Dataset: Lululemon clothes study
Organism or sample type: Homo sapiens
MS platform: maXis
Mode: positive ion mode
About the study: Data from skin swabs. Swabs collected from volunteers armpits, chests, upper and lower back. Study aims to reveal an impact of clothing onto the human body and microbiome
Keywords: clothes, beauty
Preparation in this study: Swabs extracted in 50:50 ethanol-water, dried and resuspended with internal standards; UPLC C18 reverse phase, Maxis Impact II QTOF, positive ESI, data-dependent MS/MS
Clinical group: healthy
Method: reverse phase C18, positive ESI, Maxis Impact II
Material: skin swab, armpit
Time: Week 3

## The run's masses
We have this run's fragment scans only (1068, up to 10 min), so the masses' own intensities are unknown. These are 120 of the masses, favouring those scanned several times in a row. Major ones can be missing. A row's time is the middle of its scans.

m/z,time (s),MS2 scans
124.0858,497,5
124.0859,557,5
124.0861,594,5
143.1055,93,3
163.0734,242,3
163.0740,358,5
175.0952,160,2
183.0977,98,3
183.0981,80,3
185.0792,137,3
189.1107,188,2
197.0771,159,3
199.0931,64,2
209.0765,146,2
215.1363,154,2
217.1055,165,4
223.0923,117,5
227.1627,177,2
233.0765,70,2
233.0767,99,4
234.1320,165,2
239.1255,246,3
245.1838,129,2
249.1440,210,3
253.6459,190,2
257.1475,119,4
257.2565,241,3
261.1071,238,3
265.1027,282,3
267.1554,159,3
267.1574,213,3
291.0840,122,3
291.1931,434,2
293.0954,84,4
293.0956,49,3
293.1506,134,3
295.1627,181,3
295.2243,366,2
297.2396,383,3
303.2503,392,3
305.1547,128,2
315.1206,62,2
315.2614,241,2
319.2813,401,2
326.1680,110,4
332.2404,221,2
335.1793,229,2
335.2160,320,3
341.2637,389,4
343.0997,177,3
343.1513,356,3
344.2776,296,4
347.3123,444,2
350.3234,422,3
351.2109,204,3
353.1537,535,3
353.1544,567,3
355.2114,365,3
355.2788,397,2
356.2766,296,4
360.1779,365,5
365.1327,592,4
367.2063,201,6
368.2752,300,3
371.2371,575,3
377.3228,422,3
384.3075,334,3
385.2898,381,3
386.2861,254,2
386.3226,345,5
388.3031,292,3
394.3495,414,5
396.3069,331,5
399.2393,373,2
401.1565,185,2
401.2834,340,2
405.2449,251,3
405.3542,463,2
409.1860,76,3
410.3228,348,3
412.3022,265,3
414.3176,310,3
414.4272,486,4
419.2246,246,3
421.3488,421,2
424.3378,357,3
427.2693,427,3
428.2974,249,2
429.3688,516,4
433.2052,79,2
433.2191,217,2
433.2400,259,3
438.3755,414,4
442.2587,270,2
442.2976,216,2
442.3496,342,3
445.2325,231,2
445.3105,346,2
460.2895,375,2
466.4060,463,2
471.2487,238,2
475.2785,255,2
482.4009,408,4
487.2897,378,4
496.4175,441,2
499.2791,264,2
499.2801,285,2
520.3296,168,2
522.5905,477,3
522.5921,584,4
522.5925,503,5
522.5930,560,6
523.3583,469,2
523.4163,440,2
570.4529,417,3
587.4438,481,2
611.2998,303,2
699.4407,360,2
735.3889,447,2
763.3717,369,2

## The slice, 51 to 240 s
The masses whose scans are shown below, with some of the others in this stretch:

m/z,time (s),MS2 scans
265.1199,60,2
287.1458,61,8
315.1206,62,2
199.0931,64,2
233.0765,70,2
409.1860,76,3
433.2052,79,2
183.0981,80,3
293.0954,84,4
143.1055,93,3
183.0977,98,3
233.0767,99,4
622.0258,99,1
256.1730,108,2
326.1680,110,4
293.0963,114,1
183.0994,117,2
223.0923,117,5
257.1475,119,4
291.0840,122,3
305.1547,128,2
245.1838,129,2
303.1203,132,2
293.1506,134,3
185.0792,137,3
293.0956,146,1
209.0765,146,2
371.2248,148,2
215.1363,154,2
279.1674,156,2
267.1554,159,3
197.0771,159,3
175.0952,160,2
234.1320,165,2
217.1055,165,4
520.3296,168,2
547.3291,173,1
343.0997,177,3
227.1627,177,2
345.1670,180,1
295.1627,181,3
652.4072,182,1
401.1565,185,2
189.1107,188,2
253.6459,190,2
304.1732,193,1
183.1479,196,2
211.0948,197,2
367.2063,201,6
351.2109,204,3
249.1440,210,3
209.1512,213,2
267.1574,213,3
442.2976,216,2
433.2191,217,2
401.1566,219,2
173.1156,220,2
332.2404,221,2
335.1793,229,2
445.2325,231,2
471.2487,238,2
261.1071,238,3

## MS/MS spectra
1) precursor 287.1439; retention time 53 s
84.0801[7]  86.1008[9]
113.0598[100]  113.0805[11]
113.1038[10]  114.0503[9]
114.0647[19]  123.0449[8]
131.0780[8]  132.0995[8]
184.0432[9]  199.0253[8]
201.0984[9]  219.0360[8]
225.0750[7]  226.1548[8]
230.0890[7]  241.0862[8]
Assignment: By mass alone: 113.0805 C4H9N4+, 84.0801 C5H10N+. No formula scored well. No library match.

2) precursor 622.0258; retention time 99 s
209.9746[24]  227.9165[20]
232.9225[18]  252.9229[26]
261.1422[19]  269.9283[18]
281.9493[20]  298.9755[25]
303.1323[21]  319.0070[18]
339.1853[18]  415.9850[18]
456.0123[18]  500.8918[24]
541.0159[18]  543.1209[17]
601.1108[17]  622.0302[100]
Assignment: No formula scored well. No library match.

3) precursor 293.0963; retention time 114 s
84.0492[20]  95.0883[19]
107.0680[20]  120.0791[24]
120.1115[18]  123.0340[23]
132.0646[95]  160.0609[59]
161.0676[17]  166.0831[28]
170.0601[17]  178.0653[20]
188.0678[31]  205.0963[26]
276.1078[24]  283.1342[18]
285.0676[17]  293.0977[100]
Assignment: [M+H]+ of C10H16N2O8; best candidate, uncertain: EDTA, O=C(O)CN(CCN(CC(=O)O)CC(=O)O)CC(=O)O.
Possible structures for C10H16N2O8 [M+H]+ (probability):
- EDTA, O=C(O)CN(CCN(CC(=O)O)CC(=O)O)CC(=O)O 0.58
- other 0.42
Peak assignments:
- 293.0977: C10H17N2O8+ precursor
- 160.0609: C6H10NO4+
- 132.0646: C5H10NO3+
- 120.0791: C8H10N+

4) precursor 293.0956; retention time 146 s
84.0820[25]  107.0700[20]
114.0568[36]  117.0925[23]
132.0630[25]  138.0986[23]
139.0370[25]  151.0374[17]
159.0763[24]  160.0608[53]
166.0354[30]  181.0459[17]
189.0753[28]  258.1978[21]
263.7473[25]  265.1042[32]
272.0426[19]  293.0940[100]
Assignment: By mass alone: 114.0568 C5H8NO2+, 107.0700 C4H11O3+, 84.0820 C5H10N+. Commonly read as 84.0820 (lysine or pipecolate immonium), though other structures fit. No formula scored well. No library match.

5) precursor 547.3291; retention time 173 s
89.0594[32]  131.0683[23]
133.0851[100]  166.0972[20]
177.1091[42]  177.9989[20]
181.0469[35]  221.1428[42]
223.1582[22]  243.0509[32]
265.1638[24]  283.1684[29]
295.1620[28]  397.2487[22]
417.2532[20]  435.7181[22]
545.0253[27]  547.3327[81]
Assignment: Best ion formula, uncertain: C24H51O13+. A better scan would help confirm this.

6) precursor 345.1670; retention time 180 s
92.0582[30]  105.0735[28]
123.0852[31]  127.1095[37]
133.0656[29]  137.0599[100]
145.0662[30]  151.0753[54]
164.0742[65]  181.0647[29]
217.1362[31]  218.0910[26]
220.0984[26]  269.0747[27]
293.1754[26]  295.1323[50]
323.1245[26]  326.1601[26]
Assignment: Composition C20H25O5+; not identified further. A better scan would help confirm this. Some main peaks are unassigned, so the spectrum may be mixed.

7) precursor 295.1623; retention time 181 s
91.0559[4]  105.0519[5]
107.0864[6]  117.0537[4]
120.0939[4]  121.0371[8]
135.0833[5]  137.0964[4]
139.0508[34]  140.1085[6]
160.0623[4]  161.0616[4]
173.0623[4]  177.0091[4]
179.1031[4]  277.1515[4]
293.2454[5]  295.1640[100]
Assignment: Best ion formula, uncertain: C15H23N2O4+. A better scan would help confirm this.
Peak assignments:
- 295.1640: C15H23N2O4+ precursor
- 179.1031: C6H15N2O4+
- 161.0616: C10H9O2+
- 140.1085: C8H14NO+
- 139.0508: C6H7N2O2+
- 137.0964: C9H13O+
- 117.0537: C5H9O3+
- 107.0864: C8H11+
- 91.0559: C7H7+

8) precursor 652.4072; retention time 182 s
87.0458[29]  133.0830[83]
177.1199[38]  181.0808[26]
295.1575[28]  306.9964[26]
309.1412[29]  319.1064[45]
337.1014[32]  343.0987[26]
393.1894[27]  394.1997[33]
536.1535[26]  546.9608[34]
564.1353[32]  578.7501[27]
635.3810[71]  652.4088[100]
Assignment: Mass differences fit NH3 to 635.3810. By mass alone: 87.0458 C4H7O2+. No formula scored well. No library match.

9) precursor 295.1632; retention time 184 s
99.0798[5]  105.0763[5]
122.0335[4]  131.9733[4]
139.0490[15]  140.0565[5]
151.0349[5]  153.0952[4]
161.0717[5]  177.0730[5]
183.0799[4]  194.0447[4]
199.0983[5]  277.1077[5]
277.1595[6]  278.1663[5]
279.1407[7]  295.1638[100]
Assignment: Composition C15H23N2O4+; not identified further. A better scan would help confirm this.

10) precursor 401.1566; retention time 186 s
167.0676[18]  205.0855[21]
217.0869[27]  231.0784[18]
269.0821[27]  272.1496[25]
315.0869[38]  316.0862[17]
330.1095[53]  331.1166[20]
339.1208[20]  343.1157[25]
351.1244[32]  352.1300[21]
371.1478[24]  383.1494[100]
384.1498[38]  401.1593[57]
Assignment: [M+H-H2O]+ of C22H26O8; best candidate, uncertain: syringaresinol, COc1cc(C2OCC3C(c4cc(OC)c(O)c(OC)c4)OCC23)cc(OC)c1O.
Possible structures for C22H26O8 [M+H-H2O]+ (probability):
- syringaresinol, COc1cc(C2OCC3C(c4cc(OC)c(O)c(OC)c4)OCC23)cc(OC)c1O 0.53
- other 0.47
Peak assignments:
- 401.1593: C22H25O7+ precursor
- 383.1494: C22H23O6+ loss of H2O
- 371.1478: C21H23O6+ loss of CH2O
- 351.1244: C21H19O5+
- 343.1157: C19H19O6+ loss of C3H6O
- 339.1208: C20H19O5+ loss of C2H6O2
- 331.1166: C18H19O6+ loss of C4H6O
- 315.0869: C17H15O6+ loss of C5H10O
- 269.0821: C16H13O4+
- 217.0869: C13H13O3+
- 205.0855: C12H13O3+

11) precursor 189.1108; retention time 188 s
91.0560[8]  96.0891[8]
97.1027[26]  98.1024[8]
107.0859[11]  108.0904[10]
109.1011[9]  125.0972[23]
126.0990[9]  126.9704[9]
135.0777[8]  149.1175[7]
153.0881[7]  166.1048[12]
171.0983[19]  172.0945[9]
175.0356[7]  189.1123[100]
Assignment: C9H17O4+; most likely C9H16O4 as [M+H]+. No structure assigned.

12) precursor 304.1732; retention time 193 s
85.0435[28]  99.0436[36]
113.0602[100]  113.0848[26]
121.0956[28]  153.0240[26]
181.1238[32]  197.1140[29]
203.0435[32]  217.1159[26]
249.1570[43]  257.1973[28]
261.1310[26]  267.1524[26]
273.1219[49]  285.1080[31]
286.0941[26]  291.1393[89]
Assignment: Best ion formula, uncertain: C14H26NO6+. The call may need more than this one scan. Some main peaks are unassigned, so the spectrum may be mixed.

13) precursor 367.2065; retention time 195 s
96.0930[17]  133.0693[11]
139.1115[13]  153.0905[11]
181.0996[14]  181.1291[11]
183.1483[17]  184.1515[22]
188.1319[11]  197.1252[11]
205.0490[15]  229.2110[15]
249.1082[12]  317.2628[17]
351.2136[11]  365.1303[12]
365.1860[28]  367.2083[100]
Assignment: Best ion formula, uncertain: C18H32NaO6+. Another ion of the same compound would help confirm this.

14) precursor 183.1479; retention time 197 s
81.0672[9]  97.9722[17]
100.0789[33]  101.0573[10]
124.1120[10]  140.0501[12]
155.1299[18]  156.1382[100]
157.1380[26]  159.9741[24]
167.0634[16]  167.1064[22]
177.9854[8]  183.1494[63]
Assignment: Composition C10H19N2O+; not identified further. A better scan would help confirm this.

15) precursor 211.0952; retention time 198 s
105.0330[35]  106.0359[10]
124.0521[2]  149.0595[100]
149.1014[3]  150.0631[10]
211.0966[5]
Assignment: [M+H]+ of C11H14O4, probably 2-(2-Hydroxyethoxy)ethyl benzoate, O=C(OCCOCCO)c1ccccc1. Class: Benzene and substituted derivatives. A better scan would help confirm this.
Possible structures for C11H14O4 [M+H]+ (probability):
- 2-(2-Hydroxyethoxy)ethyl benzoate, O=C(OCCOCCO)c1ccccc1 0.76
- other 0.24
Peak assignments:
- 211.0966: C11H15O4+ precursor
- 149.0595: C9H9O2+ loss of C2H6O2
- 105.0330: C7H5O+ benzoyl

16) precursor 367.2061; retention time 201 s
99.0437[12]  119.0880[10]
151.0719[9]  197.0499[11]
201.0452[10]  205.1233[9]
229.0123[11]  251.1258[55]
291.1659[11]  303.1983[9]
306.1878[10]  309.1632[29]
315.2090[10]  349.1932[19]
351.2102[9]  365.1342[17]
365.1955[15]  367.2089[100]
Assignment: Mass differences fit H2O to 349.1932. No formula scored well. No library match.

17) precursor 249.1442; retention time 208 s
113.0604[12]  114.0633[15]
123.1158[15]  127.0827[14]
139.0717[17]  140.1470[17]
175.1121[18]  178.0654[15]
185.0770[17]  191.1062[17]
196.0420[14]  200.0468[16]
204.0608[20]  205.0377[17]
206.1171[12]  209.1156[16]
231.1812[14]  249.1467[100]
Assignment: Best ion formula, uncertain: C13H22NaO3+. Another ion of the same compound would help confirm this.

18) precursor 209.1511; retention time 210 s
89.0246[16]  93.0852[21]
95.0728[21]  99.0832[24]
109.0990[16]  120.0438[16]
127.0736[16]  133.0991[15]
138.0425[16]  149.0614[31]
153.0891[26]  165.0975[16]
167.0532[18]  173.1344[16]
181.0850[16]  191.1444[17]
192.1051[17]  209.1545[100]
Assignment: Composition C13H21O2+; not identified further. A better scan would help confirm this. Some main peaks are unassigned, so the spectrum may be mixed.

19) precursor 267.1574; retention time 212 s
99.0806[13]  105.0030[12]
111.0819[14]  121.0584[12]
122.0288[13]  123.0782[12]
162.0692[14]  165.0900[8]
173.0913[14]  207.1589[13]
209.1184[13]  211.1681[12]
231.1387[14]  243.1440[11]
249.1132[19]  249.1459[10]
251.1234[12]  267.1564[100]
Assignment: Composition C15H23O4+; not identified further. A better scan would help confirm this.

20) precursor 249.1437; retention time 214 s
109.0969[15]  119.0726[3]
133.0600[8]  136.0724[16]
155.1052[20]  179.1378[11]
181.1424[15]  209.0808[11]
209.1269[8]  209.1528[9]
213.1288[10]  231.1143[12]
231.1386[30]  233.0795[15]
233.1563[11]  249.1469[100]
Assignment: Composition C13H22NaO3+; not identified further. Another ion of the same compound would help confirm this. Some main peaks are unassigned, so the spectrum may be mixed.

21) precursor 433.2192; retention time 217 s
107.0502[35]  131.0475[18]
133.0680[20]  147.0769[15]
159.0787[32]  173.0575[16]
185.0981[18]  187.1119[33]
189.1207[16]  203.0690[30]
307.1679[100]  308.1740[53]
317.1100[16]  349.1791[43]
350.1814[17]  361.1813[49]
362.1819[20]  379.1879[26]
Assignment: C24H33O7+; most likely C24H32O7 as [M+H]+. No structure assigned. A better scan would help confirm this.
Peak assignments:
- 379.1879: C24H27O4+ loss of 3 H2O
- 361.1813: C24H25O3+
- 349.1791: C23H25O3+
- 307.1679: C21H23O2+
- 203.0690: C12H11O3+
- 187.1119: C13H15O+
- 185.0981: C13H13O+
- 159.0787: C11H11O+
- 131.0475: C9H7O+
- 107.0502: C7H7O+

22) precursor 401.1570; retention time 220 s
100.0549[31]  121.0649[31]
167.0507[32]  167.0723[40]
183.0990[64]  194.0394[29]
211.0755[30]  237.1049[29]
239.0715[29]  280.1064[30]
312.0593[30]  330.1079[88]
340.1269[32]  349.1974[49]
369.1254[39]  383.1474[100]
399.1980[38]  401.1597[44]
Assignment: Mass differences fit H2O to 383.1474. Candidate ion formulas, none certain: C21H20F3N4O+ 0.85. The first would be C21H19F3N4O as [M+H]+. Assuming C21H20F3N4O+: fragment formulas: 383.1474 C21H18F3N4+, 330.1079 C19H15F3NO+, 280.1064 C14H13F3N3+, 211.0755 C12H10F3+, 167.0507 C12H7O+, 121.0649 C8H9O+, 100.0549 C5H7FN+. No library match.

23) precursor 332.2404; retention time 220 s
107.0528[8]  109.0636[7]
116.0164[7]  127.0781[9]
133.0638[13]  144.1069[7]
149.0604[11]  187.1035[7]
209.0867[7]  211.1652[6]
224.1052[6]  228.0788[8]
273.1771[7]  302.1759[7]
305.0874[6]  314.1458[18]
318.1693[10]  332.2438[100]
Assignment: Best ion formula, uncertain: C17H34NO5+. A better scan would help confirm this.

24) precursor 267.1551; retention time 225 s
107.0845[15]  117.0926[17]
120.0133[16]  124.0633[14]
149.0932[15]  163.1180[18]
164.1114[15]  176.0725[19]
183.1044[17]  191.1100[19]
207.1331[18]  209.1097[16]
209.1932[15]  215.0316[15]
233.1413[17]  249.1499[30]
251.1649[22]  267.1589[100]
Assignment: Mass differences fit C2H4O2 to 207.1331. No formula scored well. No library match.

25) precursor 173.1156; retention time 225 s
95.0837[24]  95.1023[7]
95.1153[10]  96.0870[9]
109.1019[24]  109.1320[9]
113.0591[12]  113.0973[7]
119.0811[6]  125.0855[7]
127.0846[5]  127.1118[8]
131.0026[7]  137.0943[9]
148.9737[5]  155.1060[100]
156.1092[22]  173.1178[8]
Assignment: C9H17O3+; most likely C9H16O3 as [M+H]+. No structure assigned. A better scan would help confirm this.
Possible structures for C9H16O3 [M+H]+ (probability):
- 4-oxononanoic acid, CCCCCC(=O)CCC(=O)O 0.16
- 6-(2-hydroxybutyl)oxan-2-one, CCC(O)CC1CCCC(=O)O1 0.05
- other 0.79
Peak assignments:
- 173.1178: C9H17O3+ precursor
- 155.1060: C9H15O2+ loss of H2O
- 137.0943: C9H13O+ loss of 2 H2O
- 127.1118: C8H15O+ loss of CH2O2
- 113.0973: C7H13O+ loss of C2H4O2
- 113.0591: C6H9O2+ loss of C3H8O
- 109.1019: C8H13+ loss of CH2O2 + H2O
- 95.0837: C7H11+ loss of C2H6O3

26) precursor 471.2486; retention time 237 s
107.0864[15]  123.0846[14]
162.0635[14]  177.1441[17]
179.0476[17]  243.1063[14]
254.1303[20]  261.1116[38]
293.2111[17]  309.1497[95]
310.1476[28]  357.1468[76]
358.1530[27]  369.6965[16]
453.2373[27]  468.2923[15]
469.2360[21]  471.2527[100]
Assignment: Mass differences fit H2O to 453.2373. By mass alone: 107.0864 C8H11+. Candidate ion formulas, none certain: C26H35N2O6+ 0.43. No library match.

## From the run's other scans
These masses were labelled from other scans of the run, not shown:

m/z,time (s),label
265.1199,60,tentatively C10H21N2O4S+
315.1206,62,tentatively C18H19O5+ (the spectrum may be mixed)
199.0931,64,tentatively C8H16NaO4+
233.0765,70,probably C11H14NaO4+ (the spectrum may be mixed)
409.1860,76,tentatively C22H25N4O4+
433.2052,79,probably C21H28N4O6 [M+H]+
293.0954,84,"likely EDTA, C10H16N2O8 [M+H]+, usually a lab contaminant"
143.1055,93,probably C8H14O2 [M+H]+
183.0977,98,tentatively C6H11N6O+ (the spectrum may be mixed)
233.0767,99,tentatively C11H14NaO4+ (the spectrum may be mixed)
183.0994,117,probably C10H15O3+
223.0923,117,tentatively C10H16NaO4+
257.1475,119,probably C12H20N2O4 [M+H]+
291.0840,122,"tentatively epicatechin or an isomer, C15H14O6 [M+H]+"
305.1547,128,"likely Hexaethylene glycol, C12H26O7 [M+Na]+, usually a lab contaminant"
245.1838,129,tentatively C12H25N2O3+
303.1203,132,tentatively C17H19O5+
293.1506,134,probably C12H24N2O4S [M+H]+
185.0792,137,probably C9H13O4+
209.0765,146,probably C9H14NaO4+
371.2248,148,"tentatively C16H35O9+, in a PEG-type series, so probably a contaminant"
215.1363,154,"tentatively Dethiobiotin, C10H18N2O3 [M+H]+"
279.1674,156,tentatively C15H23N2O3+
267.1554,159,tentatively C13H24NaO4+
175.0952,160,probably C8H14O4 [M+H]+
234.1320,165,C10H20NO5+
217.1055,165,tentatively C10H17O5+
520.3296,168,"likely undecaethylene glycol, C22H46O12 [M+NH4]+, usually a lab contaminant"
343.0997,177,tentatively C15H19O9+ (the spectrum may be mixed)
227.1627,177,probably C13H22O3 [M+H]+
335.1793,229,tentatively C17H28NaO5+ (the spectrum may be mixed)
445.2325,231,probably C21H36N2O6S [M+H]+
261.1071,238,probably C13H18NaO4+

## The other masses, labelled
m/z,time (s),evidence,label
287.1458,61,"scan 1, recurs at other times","not assigned (perhaps background, or a peak's tail)"
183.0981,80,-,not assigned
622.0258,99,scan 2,not assigned
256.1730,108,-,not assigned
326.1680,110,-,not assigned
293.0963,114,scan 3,"tentatively EDTA, C10H16N2O8 [M+H]+, usually a lab contaminant"
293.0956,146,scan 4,not assigned
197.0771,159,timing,probably [M+Na]+ of the molecule that gives 175.0952 (C8H14O4)
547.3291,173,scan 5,"tentatively C24H51O13+, in a PEG-type series, so probably a contaminant"
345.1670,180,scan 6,probably C20H25O5+ (the spectrum may be mixed)
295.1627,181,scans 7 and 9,tentatively C15H23N2O4+
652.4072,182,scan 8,not assigned
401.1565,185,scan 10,"tentatively syringaresinol, C22H26O8 [M+H-H2O]+"
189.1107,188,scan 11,probably C9H16O4 [M+H]+
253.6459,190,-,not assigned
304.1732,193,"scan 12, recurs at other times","tentatively C14H26NO6+ (the spectrum may be mixed) (perhaps background, or a peak's tail)"
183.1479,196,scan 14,probably C10H19N2O+
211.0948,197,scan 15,"likely 2-(2-Hydroxyethoxy)ethyl benzoate, C11H14O4 [M+H]+, usually a lab contaminant"
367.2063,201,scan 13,tentatively C18H32NaO6+
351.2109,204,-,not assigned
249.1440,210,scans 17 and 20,tentatively C13H22NaO3+
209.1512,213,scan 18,probably C13H21O2+ (the spectrum may be mixed)
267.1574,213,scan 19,probably C15H23O4+
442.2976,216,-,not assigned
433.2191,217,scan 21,probably C24H32O7 [M+H]+
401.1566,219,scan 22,not assigned
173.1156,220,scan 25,probably C9H16O3 [M+H]+
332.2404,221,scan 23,tentatively C17H34NO5+
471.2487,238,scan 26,not assigned

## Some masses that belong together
- At 160 s, 2 masses probably come from one molecule, C8H14O4: 175.0952 [M+H]+ and 197.0771 [M+Na]+.